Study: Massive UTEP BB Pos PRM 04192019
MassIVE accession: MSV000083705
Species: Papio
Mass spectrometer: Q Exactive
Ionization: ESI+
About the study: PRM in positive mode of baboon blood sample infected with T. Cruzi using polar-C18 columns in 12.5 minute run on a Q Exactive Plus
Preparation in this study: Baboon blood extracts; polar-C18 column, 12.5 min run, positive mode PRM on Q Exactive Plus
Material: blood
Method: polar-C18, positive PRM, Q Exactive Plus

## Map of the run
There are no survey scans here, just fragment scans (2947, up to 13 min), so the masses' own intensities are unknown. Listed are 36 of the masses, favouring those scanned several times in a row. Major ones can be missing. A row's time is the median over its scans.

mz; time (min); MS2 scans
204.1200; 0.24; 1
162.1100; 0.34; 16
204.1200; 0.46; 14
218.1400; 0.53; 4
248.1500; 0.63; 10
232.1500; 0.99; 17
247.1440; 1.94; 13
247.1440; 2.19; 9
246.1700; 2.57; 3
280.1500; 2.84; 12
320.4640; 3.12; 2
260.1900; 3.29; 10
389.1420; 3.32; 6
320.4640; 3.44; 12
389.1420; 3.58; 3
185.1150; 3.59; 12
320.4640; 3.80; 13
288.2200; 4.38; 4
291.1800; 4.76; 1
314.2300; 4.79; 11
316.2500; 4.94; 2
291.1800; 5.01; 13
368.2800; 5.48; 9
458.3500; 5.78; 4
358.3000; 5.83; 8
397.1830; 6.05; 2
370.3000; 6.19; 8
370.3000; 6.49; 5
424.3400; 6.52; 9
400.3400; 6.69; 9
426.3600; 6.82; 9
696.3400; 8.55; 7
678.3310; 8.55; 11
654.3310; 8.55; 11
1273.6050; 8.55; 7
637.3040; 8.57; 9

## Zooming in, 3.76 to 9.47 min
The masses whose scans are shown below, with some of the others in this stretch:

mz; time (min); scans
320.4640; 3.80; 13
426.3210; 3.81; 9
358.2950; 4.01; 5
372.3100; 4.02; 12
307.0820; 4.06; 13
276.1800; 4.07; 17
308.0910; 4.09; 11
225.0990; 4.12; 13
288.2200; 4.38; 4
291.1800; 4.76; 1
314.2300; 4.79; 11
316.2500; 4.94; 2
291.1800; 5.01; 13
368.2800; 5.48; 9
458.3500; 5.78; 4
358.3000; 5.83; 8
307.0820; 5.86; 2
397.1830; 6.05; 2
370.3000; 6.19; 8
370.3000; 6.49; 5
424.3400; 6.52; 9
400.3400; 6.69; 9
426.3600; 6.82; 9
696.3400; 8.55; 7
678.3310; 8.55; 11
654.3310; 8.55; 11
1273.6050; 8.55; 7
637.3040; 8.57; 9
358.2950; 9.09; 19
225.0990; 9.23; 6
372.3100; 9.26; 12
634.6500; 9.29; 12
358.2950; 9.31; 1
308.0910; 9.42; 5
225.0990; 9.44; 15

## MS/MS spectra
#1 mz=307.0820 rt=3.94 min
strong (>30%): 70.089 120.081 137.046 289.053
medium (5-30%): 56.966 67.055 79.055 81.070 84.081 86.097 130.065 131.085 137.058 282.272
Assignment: Small ions: 86.097 C5H12N+, 84.081 C5H10N+, 81.070 C6H9+, 79.055 C6H7+, 67.055 C5H7+. Often a marker: 86.097 (leucine or isoleucine immonium), 84.081 (lysine or pipecolate immonium); isomers are possible. Formula: undetermined. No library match.

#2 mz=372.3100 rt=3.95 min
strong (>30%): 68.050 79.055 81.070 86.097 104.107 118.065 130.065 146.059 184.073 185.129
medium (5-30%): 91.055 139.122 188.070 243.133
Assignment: Small ions: 130.065 C9H8N+, 104.107 C5H14NO+, 91.055 C7H7+, 86.097 C5H12N+, 81.070 C6H9+, 79.055 C6H7+, 68.050 C4H6N+. Often a marker: 130.065 (indole methylene), 104.107 (choline), 91.055 (benzyl or tropylium); isomers are possible. Formula: undetermined. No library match.

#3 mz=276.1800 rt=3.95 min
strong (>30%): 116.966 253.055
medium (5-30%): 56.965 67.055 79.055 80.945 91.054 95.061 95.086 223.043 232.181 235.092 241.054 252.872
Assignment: Best ion formula, uncertain: C13H26NO5+. The call may need more than this one scan. Some main peaks are unassigned, so the spectrum may be mixed.

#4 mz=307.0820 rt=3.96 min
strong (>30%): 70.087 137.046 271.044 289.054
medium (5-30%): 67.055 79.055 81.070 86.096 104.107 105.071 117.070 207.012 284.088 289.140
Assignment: Small ions: 117.070 C9H9+, 105.071 C8H9+, 104.107 C5H14NO+, 86.096 C5H12N+, 81.070 C6H9+, 79.055 C6H7+, 67.055 C5H7+. Often a marker: 104.107 (choline); isomers are possible. Formula: undetermined. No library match.

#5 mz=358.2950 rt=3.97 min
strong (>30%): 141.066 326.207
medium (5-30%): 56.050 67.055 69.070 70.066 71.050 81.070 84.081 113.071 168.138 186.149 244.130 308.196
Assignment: Best ion formula, uncertain: C20H40NO4+. This scan alone may not settle the call. Some main peaks are unassigned, so the spectrum may be mixed.

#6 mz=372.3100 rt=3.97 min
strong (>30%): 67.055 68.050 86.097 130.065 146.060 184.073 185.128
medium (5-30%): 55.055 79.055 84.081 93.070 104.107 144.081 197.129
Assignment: Ranked ion formulas (unconfirmed): C21H42NO4+ 0.50. Assuming C21H42NO4+: fragments: 93.070 C7H9+, 79.055 C6H7+, 67.055 C5H7+, 55.055 C4H7+. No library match.

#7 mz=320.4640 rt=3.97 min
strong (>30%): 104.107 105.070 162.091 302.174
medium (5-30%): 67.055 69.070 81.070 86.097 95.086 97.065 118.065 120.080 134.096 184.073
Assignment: Small ions: 105.070 C8H9+, 104.107 C5H14NO+, 95.086 C7H11+, 86.097 C5H12N+, 81.070 C6H9+, 69.070 C5H9+, 67.055 C5H7+. Often a marker: 104.107 (choline); isomers are possible. Formula: undetermined. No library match.

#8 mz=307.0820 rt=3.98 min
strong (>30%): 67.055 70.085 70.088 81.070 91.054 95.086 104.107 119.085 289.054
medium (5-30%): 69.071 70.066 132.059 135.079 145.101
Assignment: Small ions: 104.107 C5H14NO+, 95.086 C7H11+, 91.054 C7H7+, 81.070 C6H9+, 70.066 C4H8N+, 69.071 C5H9+, 67.055 C5H7+. Often a marker: 104.107 (choline), 91.054 (benzyl or tropylium), 70.066 (proline immonium); isomers are possible. Formula: undetermined. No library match.

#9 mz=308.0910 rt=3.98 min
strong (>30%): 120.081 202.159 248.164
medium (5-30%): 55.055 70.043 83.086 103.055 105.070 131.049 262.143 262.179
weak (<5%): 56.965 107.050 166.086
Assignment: Small ions: 105.070 C8H9+, 103.055 C8H7+, 83.086 C6H11+, 55.055 C4H7+. Formula: undetermined. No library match.

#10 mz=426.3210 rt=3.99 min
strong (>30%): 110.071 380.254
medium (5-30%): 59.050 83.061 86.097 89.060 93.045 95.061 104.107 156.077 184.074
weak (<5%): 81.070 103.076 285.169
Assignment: Small ions: 104.107 C5H14NO+, 95.061 C5H7N2+, 89.060 C4H9O2+, 86.097 C5H12N+, 83.061 C4H7N2+, 59.050 C3H7O+. Formula: undetermined. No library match.

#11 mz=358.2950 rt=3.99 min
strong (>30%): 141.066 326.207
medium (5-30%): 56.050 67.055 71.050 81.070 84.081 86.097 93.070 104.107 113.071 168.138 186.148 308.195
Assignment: Best ion formula, uncertain: C20H40NO4+. This scan alone may not settle the call. Some main peaks are unassigned, so the spectrum may be mixed.

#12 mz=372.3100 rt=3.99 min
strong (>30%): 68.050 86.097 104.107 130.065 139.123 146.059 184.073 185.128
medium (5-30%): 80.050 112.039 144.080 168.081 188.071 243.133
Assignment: Small ions: 130.065 C9H8N+, 112.039 C5H6NO2+, 104.107 C5H14NO+, 86.097 C5H12N+, 80.050 C5H6N+, 68.050 C4H6N+. Often a marker: 130.065 (indole methylene), 104.107 (choline); isomers are possible. Formula: undetermined. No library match.

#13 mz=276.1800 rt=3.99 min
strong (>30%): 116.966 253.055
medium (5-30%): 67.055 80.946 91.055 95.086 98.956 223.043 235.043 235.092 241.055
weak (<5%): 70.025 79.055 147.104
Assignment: Small ions: 95.086 C7H11+, 91.055 C7H7+, 67.055 C5H7+. Formula: undetermined. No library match.

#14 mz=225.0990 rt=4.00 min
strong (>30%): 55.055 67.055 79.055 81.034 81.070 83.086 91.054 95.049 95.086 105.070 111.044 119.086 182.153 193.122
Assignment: Small ions: 105.070 C8H9+, 95.086 C7H11+, 91.054 C7H7+, 83.086 C6H11+, 81.070 C6H9+, 79.055 C6H7+, 67.055 C5H7+, 55.055 C4H7+. Often a marker: 91.054 (benzyl or tropylium); isomers are possible. Formula: undetermined. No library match.

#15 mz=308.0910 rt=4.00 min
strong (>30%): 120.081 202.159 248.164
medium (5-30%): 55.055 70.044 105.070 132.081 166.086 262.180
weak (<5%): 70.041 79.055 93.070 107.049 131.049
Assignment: Small ions: 105.070 C8H9+, 55.055 C4H7+. Formula: undetermined. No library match.

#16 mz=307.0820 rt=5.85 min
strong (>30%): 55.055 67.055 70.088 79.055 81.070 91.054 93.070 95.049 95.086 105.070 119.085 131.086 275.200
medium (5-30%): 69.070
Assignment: Best formula C15H14O7 as [M+H]+; not identified further.
Annotated peaks:
- 131.086: C10H11+
- 119.085: C9H11+
- 105.070: C8H9+
- 95.086: C7H11+
- 95.049: C6H7O+
- 93.070: C7H9+
- 91.054: C7H7+
- 81.070: C6H9+
- 79.055: C6H7+
- 69.070: C5H9+
- 67.055: C5H7+
- 55.055: C4H7+

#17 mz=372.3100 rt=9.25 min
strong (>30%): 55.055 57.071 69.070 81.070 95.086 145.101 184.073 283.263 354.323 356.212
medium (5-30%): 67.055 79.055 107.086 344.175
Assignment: Small ions: 107.086 C8H11+, 95.086 C7H11+, 81.070 C6H9+, 79.055 C6H7+, 69.070 C5H9+, 67.055 C5H7+, 57.071 C4H9+, 55.055 C4H7+. Formula: undetermined. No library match.

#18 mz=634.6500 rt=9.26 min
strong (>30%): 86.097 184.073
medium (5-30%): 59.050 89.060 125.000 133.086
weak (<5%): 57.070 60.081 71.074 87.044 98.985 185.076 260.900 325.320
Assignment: Small ions: 89.060 C4H9O2+, 86.097 C5H12N+, 59.050 C3H7O+. Often a marker: 89.060 (polyethylene glycol unit); isomers are possible. Formula: undetermined. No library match.

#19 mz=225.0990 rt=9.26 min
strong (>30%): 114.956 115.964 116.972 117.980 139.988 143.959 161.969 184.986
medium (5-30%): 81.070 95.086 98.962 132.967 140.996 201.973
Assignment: Likely inorganic or metal-containing ion. This scan alone may not settle the call. Confidence 0.78.

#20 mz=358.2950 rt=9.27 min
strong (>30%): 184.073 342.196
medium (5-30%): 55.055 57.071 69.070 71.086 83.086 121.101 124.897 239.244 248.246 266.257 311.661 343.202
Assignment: Small ions: 83.086 C6H11+, 71.086 C5H11+, 69.070 C5H9+, 57.071 C4H9+, 55.055 C4H7+. Formula: undetermined. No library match.

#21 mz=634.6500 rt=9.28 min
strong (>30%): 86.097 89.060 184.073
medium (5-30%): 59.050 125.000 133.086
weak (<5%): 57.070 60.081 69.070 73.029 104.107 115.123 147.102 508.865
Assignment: Small ions: 89.060 C4H9O2+, 86.097 C5H12N+, 59.050 C3H7O+. Often a marker: 89.060 (polyethylene glycol unit); isomers are possible. Formula: undetermined. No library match.

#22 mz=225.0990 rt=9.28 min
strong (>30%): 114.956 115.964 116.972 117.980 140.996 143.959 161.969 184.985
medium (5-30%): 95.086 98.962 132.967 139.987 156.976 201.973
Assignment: Likely inorganic or metal-containing ion. This scan alone may not settle the call. Confidence 0.78.

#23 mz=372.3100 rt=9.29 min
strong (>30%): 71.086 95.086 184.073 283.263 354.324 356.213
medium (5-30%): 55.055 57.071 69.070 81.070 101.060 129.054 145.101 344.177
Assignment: Small ions: 95.086 C7H11+, 81.070 C6H9+, 71.086 C5H11+, 69.070 C5H9+, 57.071 C4H9+, 55.055 C4H7+. Formula: undetermined. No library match.

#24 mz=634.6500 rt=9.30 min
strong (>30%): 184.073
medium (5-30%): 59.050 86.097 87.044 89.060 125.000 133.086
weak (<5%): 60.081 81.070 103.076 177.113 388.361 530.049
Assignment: Small ions: 89.060 C4H9O2+, 87.044 C4H7O2+, 86.097 C5H12N+, 59.050 C3H7O+. Often a marker: 89.060 (polyethylene glycol unit); isomers are possible. Formula: undetermined. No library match.

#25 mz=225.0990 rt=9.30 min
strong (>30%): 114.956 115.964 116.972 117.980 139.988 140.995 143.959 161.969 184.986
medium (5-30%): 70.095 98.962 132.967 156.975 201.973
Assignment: Likely inorganic or metal-containing ion. This scan alone may not settle the call. Confidence 0.78.

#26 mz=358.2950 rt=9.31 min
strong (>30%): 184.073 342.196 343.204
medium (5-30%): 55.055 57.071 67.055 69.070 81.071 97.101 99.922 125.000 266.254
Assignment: Small ions: 97.101 C7H13+, 81.071 C6H9+, 69.070 C5H9+, 67.055 C5H7+, 57.071 C4H9+, 55.055 C4H7+. Formula: undetermined. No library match.

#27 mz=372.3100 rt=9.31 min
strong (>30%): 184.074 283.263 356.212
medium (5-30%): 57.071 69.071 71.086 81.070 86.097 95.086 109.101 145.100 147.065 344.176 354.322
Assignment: Small ions: 109.101 C8H13+, 95.086 C7H11+, 86.097 C5H12N+, 81.070 C6H9+, 71.086 C5H11+, 69.071 C5H9+, 57.071 C4H9+. Formula: undetermined. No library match.

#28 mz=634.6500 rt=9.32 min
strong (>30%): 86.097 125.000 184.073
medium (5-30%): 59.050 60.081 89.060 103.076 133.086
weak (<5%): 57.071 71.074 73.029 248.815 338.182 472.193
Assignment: Small ions: 89.060 C4H9O2+, 86.097 C5H12N+, 60.081 C3H10N+, 59.050 C3H7O+. Often a marker: 89.060 (polyethylene glycol unit); isomers are possible. Formula: undetermined. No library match.

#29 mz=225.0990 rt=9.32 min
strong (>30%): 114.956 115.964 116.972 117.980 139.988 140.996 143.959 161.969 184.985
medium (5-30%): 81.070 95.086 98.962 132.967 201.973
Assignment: Likely inorganic or metal-containing ion. This scan alone may not settle the call. Confidence 0.78.

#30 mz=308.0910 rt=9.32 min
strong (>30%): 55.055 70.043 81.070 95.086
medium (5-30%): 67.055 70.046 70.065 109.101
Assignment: Best ion formula, uncertain: C18H14NO4+. This scan alone may not settle the call. Confidence 0.70.
Annotated peaks:
- 67.055: C5H7+
- 55.055: C4H7+

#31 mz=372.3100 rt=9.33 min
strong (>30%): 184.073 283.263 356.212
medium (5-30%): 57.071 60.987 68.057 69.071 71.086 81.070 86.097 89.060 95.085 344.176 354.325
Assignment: Small ions: 89.060 C4H9O2+, 86.097 C5H12N+, 81.070 C6H9+, 71.086 C5H11+, 69.071 C5H9+, 57.071 C4H9+. Formula: undetermined. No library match.

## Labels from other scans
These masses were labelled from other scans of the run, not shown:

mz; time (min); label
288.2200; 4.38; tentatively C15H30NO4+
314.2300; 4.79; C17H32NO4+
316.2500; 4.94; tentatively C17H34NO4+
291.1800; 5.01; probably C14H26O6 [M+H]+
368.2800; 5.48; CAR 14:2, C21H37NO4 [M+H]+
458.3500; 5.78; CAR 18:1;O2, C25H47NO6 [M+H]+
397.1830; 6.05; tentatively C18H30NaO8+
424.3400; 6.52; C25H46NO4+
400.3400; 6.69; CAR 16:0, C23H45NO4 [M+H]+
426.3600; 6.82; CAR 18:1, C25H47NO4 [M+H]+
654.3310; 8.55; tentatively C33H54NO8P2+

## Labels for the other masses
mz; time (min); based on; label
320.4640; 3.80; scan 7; not assigned
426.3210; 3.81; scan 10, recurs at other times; not assigned (perhaps background, or a peak's tail)
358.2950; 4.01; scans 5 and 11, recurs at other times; tentatively C20H40NO4+ (the spectrum may be mixed) (perhaps background, or a peak's tail)
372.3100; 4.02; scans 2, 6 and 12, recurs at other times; not assigned (perhaps background, or a peak's tail)
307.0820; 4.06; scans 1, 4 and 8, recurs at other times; not assigned (perhaps background, or a peak's tail)
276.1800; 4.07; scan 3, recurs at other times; tentatively C13H26NO5+ (the spectrum may be mixed) (perhaps background, or a peak's tail)
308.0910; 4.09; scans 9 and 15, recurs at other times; not assigned (perhaps background, or a peak's tail)
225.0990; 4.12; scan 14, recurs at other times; not assigned (perhaps background, or a peak's tail)
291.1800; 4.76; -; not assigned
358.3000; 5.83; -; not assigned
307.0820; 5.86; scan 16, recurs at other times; probably C15H14O7 [M+H]+ (perhaps background, or a peak's tail)
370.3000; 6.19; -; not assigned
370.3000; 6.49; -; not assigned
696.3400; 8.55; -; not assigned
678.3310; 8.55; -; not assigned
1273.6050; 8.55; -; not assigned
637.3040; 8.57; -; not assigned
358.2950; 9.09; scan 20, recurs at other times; not assigned (perhaps background, or a peak's tail)
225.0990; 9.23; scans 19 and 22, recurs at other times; probably an inorganic or metal-containing ion (perhaps background, or a peak's tail)
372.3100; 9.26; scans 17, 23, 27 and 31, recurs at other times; not assigned (perhaps background, or a peak's tail)
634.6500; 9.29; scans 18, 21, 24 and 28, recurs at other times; not assigned (perhaps background, or a peak's tail)
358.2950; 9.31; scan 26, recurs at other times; not assigned (perhaps background, or a peak's tail)
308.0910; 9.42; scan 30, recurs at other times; tentatively C18H14NO4+ (perhaps background, or a peak's tail)
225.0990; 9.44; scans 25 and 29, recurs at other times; probably an inorganic or metal-containing ion (perhaps background, or a peak's tail)